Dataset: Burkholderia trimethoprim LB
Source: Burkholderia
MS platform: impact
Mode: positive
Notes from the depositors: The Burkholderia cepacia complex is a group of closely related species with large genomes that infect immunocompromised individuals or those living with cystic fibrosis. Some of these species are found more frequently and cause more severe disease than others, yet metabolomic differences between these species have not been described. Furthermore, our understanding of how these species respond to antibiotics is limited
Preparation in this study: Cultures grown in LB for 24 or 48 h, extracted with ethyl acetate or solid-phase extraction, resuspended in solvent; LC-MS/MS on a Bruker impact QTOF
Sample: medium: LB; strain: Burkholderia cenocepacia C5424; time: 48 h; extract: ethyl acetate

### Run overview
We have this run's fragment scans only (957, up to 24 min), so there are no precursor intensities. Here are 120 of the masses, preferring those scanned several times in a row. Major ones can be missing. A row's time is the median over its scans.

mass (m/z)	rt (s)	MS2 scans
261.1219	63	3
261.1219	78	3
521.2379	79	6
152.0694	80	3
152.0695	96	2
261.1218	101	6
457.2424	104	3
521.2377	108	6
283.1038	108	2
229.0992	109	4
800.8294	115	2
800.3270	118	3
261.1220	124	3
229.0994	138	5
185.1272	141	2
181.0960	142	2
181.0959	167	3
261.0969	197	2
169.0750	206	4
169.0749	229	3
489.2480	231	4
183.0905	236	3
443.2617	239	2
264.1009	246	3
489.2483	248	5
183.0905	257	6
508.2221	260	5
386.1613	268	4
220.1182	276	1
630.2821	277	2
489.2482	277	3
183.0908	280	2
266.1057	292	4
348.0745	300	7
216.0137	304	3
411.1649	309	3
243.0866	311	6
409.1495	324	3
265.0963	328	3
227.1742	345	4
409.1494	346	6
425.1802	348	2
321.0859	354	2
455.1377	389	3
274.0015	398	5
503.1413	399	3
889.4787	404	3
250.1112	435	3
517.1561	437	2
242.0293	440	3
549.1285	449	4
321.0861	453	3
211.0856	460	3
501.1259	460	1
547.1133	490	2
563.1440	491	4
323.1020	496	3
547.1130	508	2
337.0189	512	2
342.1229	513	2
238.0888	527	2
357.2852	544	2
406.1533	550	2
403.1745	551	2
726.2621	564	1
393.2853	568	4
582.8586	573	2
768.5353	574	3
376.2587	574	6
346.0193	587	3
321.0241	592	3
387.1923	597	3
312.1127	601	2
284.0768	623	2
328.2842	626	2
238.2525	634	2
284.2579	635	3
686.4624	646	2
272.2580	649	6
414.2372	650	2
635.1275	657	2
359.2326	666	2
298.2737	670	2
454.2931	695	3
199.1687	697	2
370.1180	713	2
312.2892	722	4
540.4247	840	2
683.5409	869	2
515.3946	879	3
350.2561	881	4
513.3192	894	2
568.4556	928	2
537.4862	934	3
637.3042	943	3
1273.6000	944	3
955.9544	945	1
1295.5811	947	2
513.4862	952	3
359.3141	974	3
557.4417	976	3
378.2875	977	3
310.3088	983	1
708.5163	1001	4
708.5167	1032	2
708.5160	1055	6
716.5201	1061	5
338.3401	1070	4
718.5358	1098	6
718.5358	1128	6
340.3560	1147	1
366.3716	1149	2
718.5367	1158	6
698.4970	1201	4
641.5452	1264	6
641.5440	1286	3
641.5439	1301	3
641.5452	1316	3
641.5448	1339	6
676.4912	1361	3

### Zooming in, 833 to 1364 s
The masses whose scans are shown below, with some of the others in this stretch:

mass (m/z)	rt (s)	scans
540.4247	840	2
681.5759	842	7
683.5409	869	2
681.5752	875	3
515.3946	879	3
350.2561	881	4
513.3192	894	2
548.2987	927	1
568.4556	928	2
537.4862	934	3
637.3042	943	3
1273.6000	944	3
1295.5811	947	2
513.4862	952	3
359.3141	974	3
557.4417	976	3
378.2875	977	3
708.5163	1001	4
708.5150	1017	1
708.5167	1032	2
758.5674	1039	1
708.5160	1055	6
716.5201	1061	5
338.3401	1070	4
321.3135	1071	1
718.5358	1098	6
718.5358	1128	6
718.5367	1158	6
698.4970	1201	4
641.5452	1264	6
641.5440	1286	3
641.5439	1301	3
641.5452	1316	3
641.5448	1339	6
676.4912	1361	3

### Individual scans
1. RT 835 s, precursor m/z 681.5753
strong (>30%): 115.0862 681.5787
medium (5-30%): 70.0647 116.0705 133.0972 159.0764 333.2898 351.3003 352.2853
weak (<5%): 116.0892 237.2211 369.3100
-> [M+H]+ of C40H76N2O6; a weak lead is CCCCCCCCCCCCCC(CC(=O)NC(CCCN)C(=O)O)OC(=O)CC(O)CCCCCCCC1CC1CCCCCC or something close to it. Estimated probability 0.53.
Peaks:
- 681.5787 C40H77N2O6+ precursor
- 369.3100 C21H41N2O3+
- 352.2853 C21H38NO3+
- 351.3003 C21H39N2O2+
- 333.2898 C21H37N2O+
- 159.0764 C6H11N2O3+
- 133.0972 C5H13N2O2+
- 116.0705 C5H10NO2+
- 115.0862 C5H11N2O+
- 70.0647 C4H8N+

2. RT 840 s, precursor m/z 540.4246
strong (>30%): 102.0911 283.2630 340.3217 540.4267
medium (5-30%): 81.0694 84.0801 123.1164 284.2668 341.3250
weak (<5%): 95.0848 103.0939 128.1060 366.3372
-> C31H58NO6+; most likely C31H57NO6 as [M+H]+. No structure assigned. Estimated probability 0.80.
Peaks:
- 540.4267 C31H58NO6+ precursor
- 366.3372 C23H44NO2+
- 340.3217 C21H42NO2+
- 283.2630 C18H35O2+
- 128.1060 C7H14NO+
- 123.1164 C9H15+
- 102.0911 C5H12NO+
- 95.0848 C7H11+
- 84.0801 C5H10N+
- 81.0694 C6H9+
Structure candidates for C31H57NO6 [M+H]+, most likely first:
- CCCCCCCCCCCCCCCC(=O)OCCN1C(C)(C)CC(OC(=O)CCC(=O)O)CC1(C)C (in silico) (23%)
- something else (77%)

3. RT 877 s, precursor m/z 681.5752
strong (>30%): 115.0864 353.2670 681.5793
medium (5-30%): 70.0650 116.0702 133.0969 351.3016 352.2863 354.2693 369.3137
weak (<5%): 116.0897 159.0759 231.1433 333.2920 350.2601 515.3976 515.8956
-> [M+H]+ of C40H76N2O6; a weak lead is CCCCCCCCCCCCCC(CC(=O)NC(CCCN)C(=O)O)OC(=O)C(O)CCCCCCCCC1CC1CCCCCC or something close to it. Estimated probability 0.51.
Peaks:
- 681.5793 C40H77N2O6+ precursor
- 369.3137 C26H41O+
- 353.2670 C21H37O4+
- 352.2863 C24H36N2+•
- 159.0759 C6H11N2O3+
- 133.0969 C5H13N2O2+
- 116.0702 C5H10NO2+
- 115.0864 C5H11N2O+
- 70.0650 C4H8N+
Structure candidates for C40H76N2O6 [M+H]+, most likely first:
- CCCCCCCCCCCCCC(CC(=O)NC(CCCN)C(=O)O)OC(=O)C(O)CCCCCCCCC1CC1CCCCCC (32%)
- CCCCCCCCCCCCCC(CC(=O)NC(CCCN)C(=O)O)OC(=O)CC(O)CCCCCCCC1CC1CCCCCC (32%)
- something else (36%)

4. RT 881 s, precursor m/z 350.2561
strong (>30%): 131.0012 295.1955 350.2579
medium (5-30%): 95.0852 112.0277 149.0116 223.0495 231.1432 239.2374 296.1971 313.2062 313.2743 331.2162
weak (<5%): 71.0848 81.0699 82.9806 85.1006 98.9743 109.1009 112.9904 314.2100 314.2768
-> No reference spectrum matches. No confident formula. By mass alone: 109.1009 C8H13+, 95.0852 C7H11+, 85.1006 C6H13+, 81.0699 C6H9+, 71.0848 C5H11+.

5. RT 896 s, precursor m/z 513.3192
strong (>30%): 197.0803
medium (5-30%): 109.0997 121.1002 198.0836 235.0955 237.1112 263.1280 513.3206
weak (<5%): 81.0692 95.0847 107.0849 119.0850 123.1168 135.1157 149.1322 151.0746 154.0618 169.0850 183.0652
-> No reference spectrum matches. Candidate ion formulas, none certain: C31H45O6+ 0.89. If C31H45O6+: peaks explained: 263.1280 C15H19O4+, 237.1112 C13H17O4+, 235.0955 C13H15O4+, 197.0803 C10H13O4+, 135.1157 C10H15+, 121.1002 C9H13+, 119.0850 C9H11+, 109.0997 C8H13+, 81.0692 C6H9+.

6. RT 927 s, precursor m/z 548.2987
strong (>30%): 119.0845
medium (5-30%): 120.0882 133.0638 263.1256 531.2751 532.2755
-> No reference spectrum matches. Candidate ion formulas, none certain: C25H46N3O8S+ 0.13. Mass differences fit NH3 to 531.2751.

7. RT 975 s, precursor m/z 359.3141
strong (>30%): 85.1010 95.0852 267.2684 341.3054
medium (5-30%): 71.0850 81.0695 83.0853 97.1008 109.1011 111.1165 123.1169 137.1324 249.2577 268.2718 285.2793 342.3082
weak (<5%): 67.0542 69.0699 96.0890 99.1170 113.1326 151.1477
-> Tentative: MG 18:0 (C21H42O4, [M+H]+).
Peaks:
- 341.3054 C21H41O3+ (H2O lost)
- 285.2793 C18H37O2+ (C3H6O2 lost)
- 267.2684 C18H35O+ (C3H8O3 lost)
- 249.2577 C18H33+
- 151.1477 C11H19+
- 137.1324 C10H17+
- 123.1169 C9H15+
- 111.1165 C8H15+
- 109.1011 C8H13+
- 99.1170 C7H15+
- 97.1008 C7H13+
- 95.0852 C7H11+
- 85.1010 C6H13+
- 83.0853 C6H11+
- 81.0695 C6H9+
- 71.0850 C5H11+
- 69.0699 C5H9+
- 67.0542 C5H7+

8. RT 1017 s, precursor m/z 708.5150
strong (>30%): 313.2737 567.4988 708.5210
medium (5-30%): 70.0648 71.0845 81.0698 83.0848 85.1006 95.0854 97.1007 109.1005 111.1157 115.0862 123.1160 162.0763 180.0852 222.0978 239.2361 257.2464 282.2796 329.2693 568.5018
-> [M+H]+ of PE 32:0;O, C37H74NO9P. Estimated probability 0.93.
Peaks:
- 708.5210 C37H75NO9P+ precursor
- 567.4988 C35H67O5+
- 329.2693 C19H37O4+
- 313.2737 C19H37O3+
- 282.2796 C18H36NO+
- 257.2464 C16H33O2+
- 239.2361 C16H31O+
- 222.0978 C8H16NO6+
- 180.0852 C6H14NO5+
- 162.0763 C6H12NO4+
- 123.1160 C9H15+
- 111.1157 C8H15+
- 109.1005 C8H13+
- 97.1007 C7H13+
- 95.0854 C7H11+
- 85.1006 C6H13+
- 83.0848 C6H11+
- 81.0698 C6H9+
- 71.0845 C5H11+
- 70.0648 C4H8N+

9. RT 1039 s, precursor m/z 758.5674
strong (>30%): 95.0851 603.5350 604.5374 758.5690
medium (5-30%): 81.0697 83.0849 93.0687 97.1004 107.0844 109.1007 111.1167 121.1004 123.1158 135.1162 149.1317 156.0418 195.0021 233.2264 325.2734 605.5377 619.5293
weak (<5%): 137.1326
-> Best ion formula, uncertain: C42H81NO8P+.
Peaks:
- 758.5690 C42H81NO8P+ precursor
- 619.5293 C39H71O5+
- 603.5350 C39H71O4+
- 325.2734 C20H37O3+
- 233.2264 C17H29+
- 156.0418 C3H11NO4P+
- 149.1317 C11H17+
- 137.1326 C10H17+
- 135.1162 C10H15+
- 123.1158 C9H15+
- 121.1004 C9H13+
- 111.1167 C8H15+
- 109.1007 C8H13+
- 107.0844 C8H11+
- 97.1004 C7H13+
- 95.0851 C7H11+
- 93.0687 C7H9+
- 83.0849 C6H11+
- 81.0697 C6H9+

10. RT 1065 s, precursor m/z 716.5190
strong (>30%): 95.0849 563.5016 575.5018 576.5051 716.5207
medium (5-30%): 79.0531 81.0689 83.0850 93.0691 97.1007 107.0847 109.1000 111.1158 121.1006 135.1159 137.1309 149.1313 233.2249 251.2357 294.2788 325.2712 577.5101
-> Fragments are those of a phosphatidylethanolamine. Mass fits PE 34:2, C39H74NO8P, as [M+H]+.
Peaks:
- 716.5207 C39H75NO8P+ precursor
- 575.5018 C37H67O4+
- 563.5016 C36H67O4+
- 325.2712 C20H37O3+
- 294.2788 C19H36NO+
- 251.2357 C17H31O+
- 233.2249 C17H29+
- 149.1313 C11H17+
- 137.1309 C10H17+
- 135.1159 C10H15+
- 121.1006 C9H13+
- 111.1158 C8H15+
- 109.1000 C8H13+
- 107.0847 C8H11+
- 97.1007 C7H13+
- 95.0849 C7H11+
- 93.0691 C7H9+
- 83.0850 C6H11+
- 81.0689 C6H9+
- 79.0531 C6H7+

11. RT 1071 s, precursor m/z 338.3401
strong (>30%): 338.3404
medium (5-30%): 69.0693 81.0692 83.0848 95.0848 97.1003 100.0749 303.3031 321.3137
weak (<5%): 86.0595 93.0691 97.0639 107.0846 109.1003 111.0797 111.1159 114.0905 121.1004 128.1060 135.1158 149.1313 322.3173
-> Lipid FA 22:1 amide (C22H43NO, [M+H]+), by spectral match.
Peaks:
- 338.3404 C22H44NO+ precursor
- 321.3137 C22H41O+ (NH3 lost)
- 303.3031 C22H39+ (H2O + NH3 lost)
- 149.1313 C11H17+
- 135.1158 C10H15+
- 128.1060 C7H14NO+
- 121.1004 C9H13+
- 114.0905 C6H12NO+
- 111.1159 C8H15+
- 111.0797 C7H11O+
- 109.1003 C8H13+
- 107.0846 C8H11+
- 100.0749 C5H10NO+
- 97.1003 C7H13+
- 97.0639 C6H9O+
- 95.0848 C7H11+
- 93.0691 C7H9+
- 86.0595 C4H8NO+
- 83.0848 C6H11+
- 81.0692 C6H9+

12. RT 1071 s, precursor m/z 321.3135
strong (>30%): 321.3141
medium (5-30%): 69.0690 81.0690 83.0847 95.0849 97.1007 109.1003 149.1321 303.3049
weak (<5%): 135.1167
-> Appears at about the same time as scan 11, and the two masses fit one molecule, C22H43NO, as [M+H]+ there and [M+H-NH3]+ here. So this ion is probably C22H41O+.
Peaks:
- 321.3141 C22H41O+ precursor
- 303.3049 C22H39+ (H2O lost)
- 149.1321 C11H17+
- 135.1167 C10H15+
- 109.1003 C8H13+
- 97.1007 C7H13+
- 95.0849 C7H11+
- 83.0847 C6H11+
- 81.0690 C6H9+
- 69.0690 C5H9+

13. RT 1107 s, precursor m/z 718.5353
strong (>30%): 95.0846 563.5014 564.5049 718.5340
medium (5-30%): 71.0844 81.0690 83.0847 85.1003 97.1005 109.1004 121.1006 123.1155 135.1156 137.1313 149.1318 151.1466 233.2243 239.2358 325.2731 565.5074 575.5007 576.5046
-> The ion is C39H77NO8P+. Estimated probability 0.99. Likely class: Glycerophospholipids.
Peaks:
- 718.5340 C39H77NO8P+ precursor
- 575.5007 C37H67O4+
- 563.5014 C36H67O4+
- 325.2731 C20H37O3+
- 239.2358 C16H31O+
- 233.2243 C17H29+
- 151.1466 C11H19+
- 149.1318 C11H17+
- 137.1313 C10H17+
- 135.1156 C10H15+
- 123.1155 C9H15+
- 121.1006 C9H13+
- 109.1004 C8H13+
- 97.1005 C7H13+
- 95.0846 C7H11+
- 85.1003 C6H13+
- 83.0847 C6H11+
- 81.0690 C6H9+
- 71.0844 C5H11+

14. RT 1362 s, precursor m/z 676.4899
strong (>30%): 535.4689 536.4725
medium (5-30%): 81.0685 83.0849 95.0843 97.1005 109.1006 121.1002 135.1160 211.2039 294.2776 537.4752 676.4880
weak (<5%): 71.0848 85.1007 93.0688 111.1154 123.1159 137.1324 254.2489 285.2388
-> PE 31:1, C36H70NO8P, [M+H]+; phosphatidylethanolamine by its class-specific fragments.
Peaks:
- 676.4880 C36H71NO8P+ precursor
- 535.4689 C34H63O4+
- 294.2776 C19H36NO+
- 211.2039 C14H27O+
- 137.1324 C10H17+
- 135.1160 C10H15+
- 123.1159 C9H15+
- 121.1002 C9H13+
- 111.1154 C8H15+
- 109.1006 C8H13+
- 97.1005 C7H13+
- 95.0843 C7H11+
- 85.1007 C6H13+
- 83.0849 C6H11+
- 81.0685 C6H9+
- 71.0848 C5H11+

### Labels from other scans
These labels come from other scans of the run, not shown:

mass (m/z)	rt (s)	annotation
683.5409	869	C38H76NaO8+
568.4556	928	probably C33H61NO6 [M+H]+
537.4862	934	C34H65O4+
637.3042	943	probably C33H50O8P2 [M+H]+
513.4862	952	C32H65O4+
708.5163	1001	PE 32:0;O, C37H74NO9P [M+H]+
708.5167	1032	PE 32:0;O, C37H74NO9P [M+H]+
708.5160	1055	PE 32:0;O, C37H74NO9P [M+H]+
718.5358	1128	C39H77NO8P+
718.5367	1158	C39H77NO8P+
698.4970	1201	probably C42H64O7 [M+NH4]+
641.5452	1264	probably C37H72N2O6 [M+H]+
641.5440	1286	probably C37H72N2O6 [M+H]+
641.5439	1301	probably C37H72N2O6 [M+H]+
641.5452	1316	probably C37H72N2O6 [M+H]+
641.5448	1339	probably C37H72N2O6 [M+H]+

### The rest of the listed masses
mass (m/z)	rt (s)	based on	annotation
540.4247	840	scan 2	probably C31H57NO6 [M+H]+
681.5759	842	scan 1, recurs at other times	tentatively CCCCCCCCCCCCCC(CC(=O)NC(CCCN)C(=O)O)OC(=O)CC(O)CCCCCCCC1CC1CCCCCC or an isomer, C40H76N2O6 [M+H]+ (perhaps background, or a peak's tail)
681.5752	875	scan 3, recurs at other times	tentatively CCCCCCCCCCCCCC(CC(=O)NC(CCCN)C(=O)O)OC(=O)C(O)CCCCCCCCC1CC1CCCCCC or an isomer, C40H76N2O6 [M+H]+ (perhaps background, or a peak's tail)
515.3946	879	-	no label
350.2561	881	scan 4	no label
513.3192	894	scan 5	no label
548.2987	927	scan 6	no label
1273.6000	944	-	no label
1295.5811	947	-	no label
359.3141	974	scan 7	tentatively MG 18:0 or an isomer, C21H42O4 [M+H]+
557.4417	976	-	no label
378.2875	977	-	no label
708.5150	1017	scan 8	PE 32:0;O, C37H74NO9P [M+H]+
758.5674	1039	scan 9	tentatively C42H81NO8P+
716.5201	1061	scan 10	PE 34:2, C39H74NO8P [M+H]+
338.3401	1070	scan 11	putatively FA 22:1 amide, C22H43NO [M+H]+, usually a lab contaminant
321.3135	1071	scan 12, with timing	probably [M+H-NH3]+ of the molecule that gives 338.3401 (putatively FA 22:1 amide), usually a lab contaminant
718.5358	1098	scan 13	C39H77NO8P+
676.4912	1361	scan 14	PE 31:1, C36H70NO8P [M+H]+

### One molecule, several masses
- At 1070 s, 2 masses probably come from one molecule, putatively FA 22:1 amide (C22H43NO), usually a lab contaminant: 338.3401 [M+H]+ and 321.3135 [M+H-NH3]+.